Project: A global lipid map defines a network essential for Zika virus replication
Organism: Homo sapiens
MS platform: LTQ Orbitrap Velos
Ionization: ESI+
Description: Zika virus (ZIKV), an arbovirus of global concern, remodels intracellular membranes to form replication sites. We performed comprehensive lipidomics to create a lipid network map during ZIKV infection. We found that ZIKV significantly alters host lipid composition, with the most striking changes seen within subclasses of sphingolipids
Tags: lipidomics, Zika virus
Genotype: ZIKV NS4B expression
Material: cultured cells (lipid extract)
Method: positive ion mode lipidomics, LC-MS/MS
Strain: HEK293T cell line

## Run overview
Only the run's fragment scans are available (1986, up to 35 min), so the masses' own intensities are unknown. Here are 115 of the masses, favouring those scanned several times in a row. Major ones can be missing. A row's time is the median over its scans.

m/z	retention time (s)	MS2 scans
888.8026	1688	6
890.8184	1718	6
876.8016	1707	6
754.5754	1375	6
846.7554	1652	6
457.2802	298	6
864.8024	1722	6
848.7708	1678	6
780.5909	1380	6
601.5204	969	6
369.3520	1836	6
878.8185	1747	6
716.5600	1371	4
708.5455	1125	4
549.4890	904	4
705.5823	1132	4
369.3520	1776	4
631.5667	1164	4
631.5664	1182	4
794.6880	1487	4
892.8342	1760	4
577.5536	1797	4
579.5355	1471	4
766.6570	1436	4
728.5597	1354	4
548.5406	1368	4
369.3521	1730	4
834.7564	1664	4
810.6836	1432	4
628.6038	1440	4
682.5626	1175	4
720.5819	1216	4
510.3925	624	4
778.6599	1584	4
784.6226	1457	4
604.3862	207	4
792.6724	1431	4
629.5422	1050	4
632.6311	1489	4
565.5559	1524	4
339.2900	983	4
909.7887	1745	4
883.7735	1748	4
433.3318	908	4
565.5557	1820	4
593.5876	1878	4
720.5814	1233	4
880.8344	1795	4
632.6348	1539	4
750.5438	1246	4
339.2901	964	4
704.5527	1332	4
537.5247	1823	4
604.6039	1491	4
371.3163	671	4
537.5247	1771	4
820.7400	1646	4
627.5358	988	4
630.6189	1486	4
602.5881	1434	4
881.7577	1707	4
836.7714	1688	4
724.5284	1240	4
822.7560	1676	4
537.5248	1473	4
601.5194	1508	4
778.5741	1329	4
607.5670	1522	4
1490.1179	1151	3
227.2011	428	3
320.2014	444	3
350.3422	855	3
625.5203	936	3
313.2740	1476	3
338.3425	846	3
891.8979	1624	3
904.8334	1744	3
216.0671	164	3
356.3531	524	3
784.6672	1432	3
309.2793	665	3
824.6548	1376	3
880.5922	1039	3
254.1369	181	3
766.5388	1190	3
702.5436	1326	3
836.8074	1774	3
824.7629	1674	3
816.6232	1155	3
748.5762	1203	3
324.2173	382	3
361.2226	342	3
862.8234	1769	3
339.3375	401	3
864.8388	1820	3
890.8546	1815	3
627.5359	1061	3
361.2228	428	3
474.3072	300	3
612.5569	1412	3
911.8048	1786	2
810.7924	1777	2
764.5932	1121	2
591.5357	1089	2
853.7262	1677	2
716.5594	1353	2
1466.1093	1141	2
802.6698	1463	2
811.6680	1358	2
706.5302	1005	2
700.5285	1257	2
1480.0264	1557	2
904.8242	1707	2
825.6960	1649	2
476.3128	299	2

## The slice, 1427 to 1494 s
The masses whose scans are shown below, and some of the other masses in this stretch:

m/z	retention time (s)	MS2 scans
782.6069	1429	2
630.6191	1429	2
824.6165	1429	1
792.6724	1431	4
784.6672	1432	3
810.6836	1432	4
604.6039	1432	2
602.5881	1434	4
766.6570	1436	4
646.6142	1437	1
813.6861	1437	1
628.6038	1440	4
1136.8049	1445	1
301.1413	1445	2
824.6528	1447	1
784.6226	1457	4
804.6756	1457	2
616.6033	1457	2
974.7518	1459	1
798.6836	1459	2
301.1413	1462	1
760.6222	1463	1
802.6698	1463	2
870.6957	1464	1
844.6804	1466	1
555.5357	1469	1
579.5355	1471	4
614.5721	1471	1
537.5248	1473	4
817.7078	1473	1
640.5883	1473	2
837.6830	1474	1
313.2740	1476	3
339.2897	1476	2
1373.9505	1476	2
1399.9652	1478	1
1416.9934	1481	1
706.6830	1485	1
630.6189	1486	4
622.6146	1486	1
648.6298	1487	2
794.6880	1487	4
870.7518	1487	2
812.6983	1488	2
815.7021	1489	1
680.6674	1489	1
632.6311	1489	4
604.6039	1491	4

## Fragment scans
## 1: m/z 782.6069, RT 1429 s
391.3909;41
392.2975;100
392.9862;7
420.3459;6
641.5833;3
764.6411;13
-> Tentative composition C45H85NO7P+. Likely class: Glycerophospholipids.
Peak assignments:
  392.2975: C27H38NO+

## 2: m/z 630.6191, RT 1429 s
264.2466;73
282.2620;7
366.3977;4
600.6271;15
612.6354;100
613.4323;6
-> Ion formula C42H80NO2+; adduct and structure open. A better scan would help confirm this. Much of the strong signal is not assigned to this ion.

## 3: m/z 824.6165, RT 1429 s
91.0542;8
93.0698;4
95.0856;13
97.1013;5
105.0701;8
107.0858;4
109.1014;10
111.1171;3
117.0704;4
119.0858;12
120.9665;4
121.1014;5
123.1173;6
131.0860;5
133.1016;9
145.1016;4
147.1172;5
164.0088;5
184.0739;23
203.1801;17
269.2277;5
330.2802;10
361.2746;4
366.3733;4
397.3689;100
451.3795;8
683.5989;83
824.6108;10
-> Ion formula C47H87NO8P+; adduct and structure open. Likely class: Glycerophospholipids.
Peak assignments:
  91.0542: C7H7+
  93.0698: C7H9+
  95.0856: C7H11+
  97.1013: C7H13+
  105.0701: C8H9+
  107.0858: C8H11+
  109.1014: C8H13+
  117.0704: C9H9+
  119.0858: C9H11+
  121.1014: C9H13+
  123.1173: C9H15+
  131.0860: C10H11+
  133.1016: C10H13+
  147.1172: C11H15+
  184.0739: C5H15NO4P+
  203.1801: C15H23+
  269.2277: C20H29+
  330.2802: C22H36NO+
  361.2746: C23H37O3+
  366.3733: C24H48NO+
  397.3689: C25H49O3+
  451.3795: C28H51O4+
  683.5989: C45H79O4+ (C2H8NO4P lost)
  824.6108: C47H87NO8P+ precursor

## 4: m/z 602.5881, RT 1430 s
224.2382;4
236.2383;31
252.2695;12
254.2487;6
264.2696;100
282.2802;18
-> [M+H-H2O]+ of Cer 40:2;O2, C40H77NO3 (rule-based lipid annotation).
Peak assignments:
  236.2383: C16H30N+
  252.2695: C17H34N+
  254.2487: C16H32NO+
  264.2696: C18H34N+
  282.2802: C18H36NO+

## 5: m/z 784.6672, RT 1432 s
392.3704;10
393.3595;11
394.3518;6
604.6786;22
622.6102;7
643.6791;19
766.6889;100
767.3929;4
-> Tentative composition C46H90NO8+. Much of the strong signal is not assigned to this ion.

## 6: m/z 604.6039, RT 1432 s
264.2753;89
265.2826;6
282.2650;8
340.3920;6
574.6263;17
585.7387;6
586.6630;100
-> Ion formula C40H78NO2+; adduct and structure open. A better scan would help confirm this. Much of the strong signal is not assigned to this ion.

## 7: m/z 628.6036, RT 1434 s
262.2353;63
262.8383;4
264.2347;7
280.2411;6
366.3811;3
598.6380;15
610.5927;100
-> A weak lead: Cer 42:3;O2, C42H79NO3, [M+H-H2O]+. A better scan would help confirm this.
Peak assignments:
  610.5927: C42H76NO+ (H2O lost)

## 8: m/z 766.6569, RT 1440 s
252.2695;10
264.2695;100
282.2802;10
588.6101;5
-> Likely formula C46H89NO8 ([M+H-H2O]+, ion C46H88NO7+).
Peak assignments:
  252.2695: C17H34N+
  264.2695: C18H34N+
  282.2802: C18H36NO+
  588.6101: C40H78NO+ (C6H10O6 lost)

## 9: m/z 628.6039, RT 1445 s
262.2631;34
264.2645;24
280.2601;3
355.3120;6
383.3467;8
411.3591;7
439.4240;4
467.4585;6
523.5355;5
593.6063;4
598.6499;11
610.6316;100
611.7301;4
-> Ion formula C42H78NO2+; adduct and structure open. A better scan would help confirm this. Much of the strong signal is not assigned to this ion.

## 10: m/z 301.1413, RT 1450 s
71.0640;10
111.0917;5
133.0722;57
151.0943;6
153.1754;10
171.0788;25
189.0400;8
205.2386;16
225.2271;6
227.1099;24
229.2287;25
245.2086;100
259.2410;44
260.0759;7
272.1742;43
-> Ion formula C16H22NaO4+; adduct and structure open. Another ion of the same compound would help confirm this. Much of the strong signal is not assigned to this ion.

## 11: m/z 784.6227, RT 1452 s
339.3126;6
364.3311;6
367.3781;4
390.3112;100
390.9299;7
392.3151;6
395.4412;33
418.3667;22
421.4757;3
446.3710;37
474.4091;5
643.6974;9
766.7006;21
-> Ion formula C45H87NO7P+; adduct and structure open. A better scan would help confirm this.

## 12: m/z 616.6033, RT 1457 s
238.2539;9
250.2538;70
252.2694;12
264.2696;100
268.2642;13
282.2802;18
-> ceramide; Cer 41:2;O2; C41H79NO3; [M+H-H2O]+.
Peak assignments:
  238.2539: C16H32N+
  250.2538: C17H32N+
  252.2694: C17H34N+
  264.2696: C18H34N+
  268.2642: C17H34NO+
  282.2802: C18H36NO+

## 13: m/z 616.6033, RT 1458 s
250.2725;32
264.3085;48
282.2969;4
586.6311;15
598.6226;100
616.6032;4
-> Ion formula C41H78NO2+; adduct and structure open. A better scan would help confirm this. Much of the strong signal is not assigned to this ion.

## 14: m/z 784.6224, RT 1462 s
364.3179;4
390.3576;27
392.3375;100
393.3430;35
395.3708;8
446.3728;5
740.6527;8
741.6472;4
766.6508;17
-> Ion formula C45H87NO7P+; adduct and structure open. A better scan would help confirm this.

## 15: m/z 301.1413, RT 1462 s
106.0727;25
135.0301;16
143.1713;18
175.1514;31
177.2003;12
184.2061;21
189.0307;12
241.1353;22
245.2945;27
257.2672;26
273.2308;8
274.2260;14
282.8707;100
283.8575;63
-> Ion formula C16H22NaO4+; adduct and structure open. Another ion of the same compound would help confirm this. Much of the strong signal is not assigned to this ion.

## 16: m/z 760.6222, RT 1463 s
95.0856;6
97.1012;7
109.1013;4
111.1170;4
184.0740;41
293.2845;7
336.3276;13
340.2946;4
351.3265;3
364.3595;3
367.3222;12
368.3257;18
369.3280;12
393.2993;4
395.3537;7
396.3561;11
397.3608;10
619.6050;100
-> Ion formula C43H87NO7P+; adduct and structure open. Likely class: Glycerophospholipids.
Peak assignments:
  95.0856: C7H11+
  97.1012: C7H13+
  111.1170: C8H15+
  184.0740: C5H15NO4P+
  293.2845: C20H37O+
  336.3276: C22H42NO+
  367.3222: C23H43O3+
  395.3537: C25H47O3+
  619.6050: C41H79O3+ (C2H8NO4P lost)

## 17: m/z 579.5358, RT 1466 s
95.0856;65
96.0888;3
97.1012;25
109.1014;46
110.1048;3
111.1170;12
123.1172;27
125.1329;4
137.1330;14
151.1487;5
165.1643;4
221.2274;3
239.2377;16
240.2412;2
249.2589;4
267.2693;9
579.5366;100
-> Tentative composition C37H71O4+.
Peak assignments:
  95.0856: C7H11+
  97.1012: C7H13+
  109.1014: C8H13+
  111.1170: C8H15+
  123.1172: C9H15+
  125.1329: C9H17+
  137.1330: C10H17+
  151.1487: C11H19+
  165.1643: C12H21+
  221.2274: C16H29+
  239.2377: C16H31O+
  249.2589: C18H33+
  267.2693: C18H35O+
  579.5366: C37H71O4+ precursor

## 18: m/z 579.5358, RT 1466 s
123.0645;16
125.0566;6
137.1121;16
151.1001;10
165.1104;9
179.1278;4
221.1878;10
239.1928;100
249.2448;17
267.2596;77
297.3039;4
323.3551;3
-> Ion formula C37H71O4+; adduct and structure open. A better scan would help confirm this.

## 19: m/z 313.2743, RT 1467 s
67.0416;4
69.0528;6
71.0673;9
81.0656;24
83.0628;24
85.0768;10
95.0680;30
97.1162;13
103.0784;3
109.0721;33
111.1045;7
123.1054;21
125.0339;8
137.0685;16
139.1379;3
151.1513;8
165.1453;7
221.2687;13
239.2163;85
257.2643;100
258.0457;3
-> Ion formula C19H37O3+; adduct and structure open. A better scan would help confirm this. Much of the strong signal is not assigned to this ion.

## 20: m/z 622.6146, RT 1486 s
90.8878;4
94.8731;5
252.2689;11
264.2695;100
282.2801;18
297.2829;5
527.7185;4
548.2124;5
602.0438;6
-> ceramide; Cer 18:1;O2/22:0; C40H79NO3; [M+H]+.
Peak assignments:
  252.2689: C17H34N+
  264.2695: C18H34N+
  282.2801: C18H36NO+

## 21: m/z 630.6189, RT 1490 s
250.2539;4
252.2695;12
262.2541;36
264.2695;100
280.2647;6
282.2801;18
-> ceramide; Cer 42:2;O2; C42H81NO3; [M+H-H2O]+.
Peak assignments:
  250.2539: C17H32N+
  252.2695: C17H34N+
  262.2541: C18H32N+
  264.2695: C18H34N+
  280.2647: C18H34NO+
  282.2801: C18H36NO+

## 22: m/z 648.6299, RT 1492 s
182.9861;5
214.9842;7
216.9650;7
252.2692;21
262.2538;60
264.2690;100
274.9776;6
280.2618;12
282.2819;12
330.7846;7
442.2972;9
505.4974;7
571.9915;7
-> Comes out with scan 21, and the two masses fit one molecule, C42H81NO3, as [M+H-H2O]+ there and [M+H]+ here. Lipid: Cer 42:2;O2 (C42H81NO3, [M+H]+).
Peak assignments:
  252.2692: C17H34N+
  262.2538: C18H32N+
  264.2690: C18H34N+

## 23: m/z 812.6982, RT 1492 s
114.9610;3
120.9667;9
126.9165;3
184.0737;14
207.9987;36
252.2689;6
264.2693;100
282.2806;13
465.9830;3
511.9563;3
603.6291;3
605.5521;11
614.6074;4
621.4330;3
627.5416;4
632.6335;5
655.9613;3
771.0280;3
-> Fragments are those of a hexosylceramide. Mass fits HexCer 18:1;O2/24:0, C48H93NO8, as [M+H]+.
Peak assignments:
  252.2689: C17H34N+
  264.2693: C18H34N+
  282.2806: C18H36NO+
  605.5521: C39H73O4+
  632.6335: C42H82NO2+ (C6H12O6 lost)

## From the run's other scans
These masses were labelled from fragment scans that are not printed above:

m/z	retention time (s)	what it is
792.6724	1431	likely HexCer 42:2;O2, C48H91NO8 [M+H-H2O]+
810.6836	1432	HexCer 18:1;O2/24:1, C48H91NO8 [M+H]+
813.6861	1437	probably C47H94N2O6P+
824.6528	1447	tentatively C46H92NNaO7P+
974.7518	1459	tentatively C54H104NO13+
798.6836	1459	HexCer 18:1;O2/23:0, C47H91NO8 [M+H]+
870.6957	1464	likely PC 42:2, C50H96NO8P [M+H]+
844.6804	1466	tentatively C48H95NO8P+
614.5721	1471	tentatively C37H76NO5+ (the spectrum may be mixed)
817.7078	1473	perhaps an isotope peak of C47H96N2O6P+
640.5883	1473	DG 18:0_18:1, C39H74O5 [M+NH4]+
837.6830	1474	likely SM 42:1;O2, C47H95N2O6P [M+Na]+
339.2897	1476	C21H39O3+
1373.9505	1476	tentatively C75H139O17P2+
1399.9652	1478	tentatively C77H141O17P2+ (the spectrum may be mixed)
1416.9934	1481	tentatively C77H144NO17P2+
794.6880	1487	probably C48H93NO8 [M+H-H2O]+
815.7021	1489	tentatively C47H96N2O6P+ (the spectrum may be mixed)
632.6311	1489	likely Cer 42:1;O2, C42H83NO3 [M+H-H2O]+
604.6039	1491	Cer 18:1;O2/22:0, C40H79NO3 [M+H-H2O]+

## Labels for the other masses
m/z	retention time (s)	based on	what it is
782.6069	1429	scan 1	tentatively C45H85NO7P+
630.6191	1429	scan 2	probably C42H80NO2+ (the spectrum may be mixed)
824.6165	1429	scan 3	C47H87NO8P+
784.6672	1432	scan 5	tentatively C46H90NO8+ (the spectrum may be mixed)
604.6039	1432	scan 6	probably C40H78NO2+ (the spectrum may be mixed)
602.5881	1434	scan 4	Cer 40:2;O2, C40H77NO3 [M+H-H2O]+
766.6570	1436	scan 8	probably C46H89NO8 [M+H-H2O]+
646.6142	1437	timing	probably [M+H]+ of the molecule that gives 628.6038 (tentatively Cer 42:3;O2)
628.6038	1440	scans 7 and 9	tentatively Cer 42:3;O2, C42H79NO3 [M+H-H2O]+
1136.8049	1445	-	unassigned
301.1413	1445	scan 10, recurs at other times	probably C16H22NaO4+ (the spectrum may be mixed) (perhaps background, or a peak's tail)
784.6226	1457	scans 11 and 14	probably C45H87NO7P+
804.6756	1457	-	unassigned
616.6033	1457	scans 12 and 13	Cer 41:2;O2, C41H79NO3 [M+H-H2O]+
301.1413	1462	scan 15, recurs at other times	probably C16H22NaO4+ (the spectrum may be mixed) (perhaps background, or a peak's tail)
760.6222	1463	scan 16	C43H87NO7P+
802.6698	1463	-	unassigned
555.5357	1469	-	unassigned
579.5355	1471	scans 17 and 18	tentatively C37H71O4+
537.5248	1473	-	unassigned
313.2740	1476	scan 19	probably C19H37O3+ (the spectrum may be mixed)
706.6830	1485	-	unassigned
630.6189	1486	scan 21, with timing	probably [M+H-H2O]+ of the molecule that gives 648.6298 (Cer 42:2;O2)
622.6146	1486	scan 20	Cer 18:1;O2/22:0, C40H79NO3 [M+H]+
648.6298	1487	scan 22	Cer 42:2;O2, C42H81NO3 [M+H]+
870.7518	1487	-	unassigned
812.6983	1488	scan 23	HexCer 18:1;O2/24:0, C48H93NO8 [M+H]+
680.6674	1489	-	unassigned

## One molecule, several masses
- At 1440 s, 2 masses probably come from one molecule, tentatively Cer 42:3;O2 (C42H79NO3): 628.6038 [M+H-H2O]+ and 646.6142 [M+H]+.
- At 1487 s, 2 masses probably come from one molecule, Cer 42:2;O2 (C42H81NO3): 648.6298 [M+H]+ and 630.6189 [M+H-H2O]+.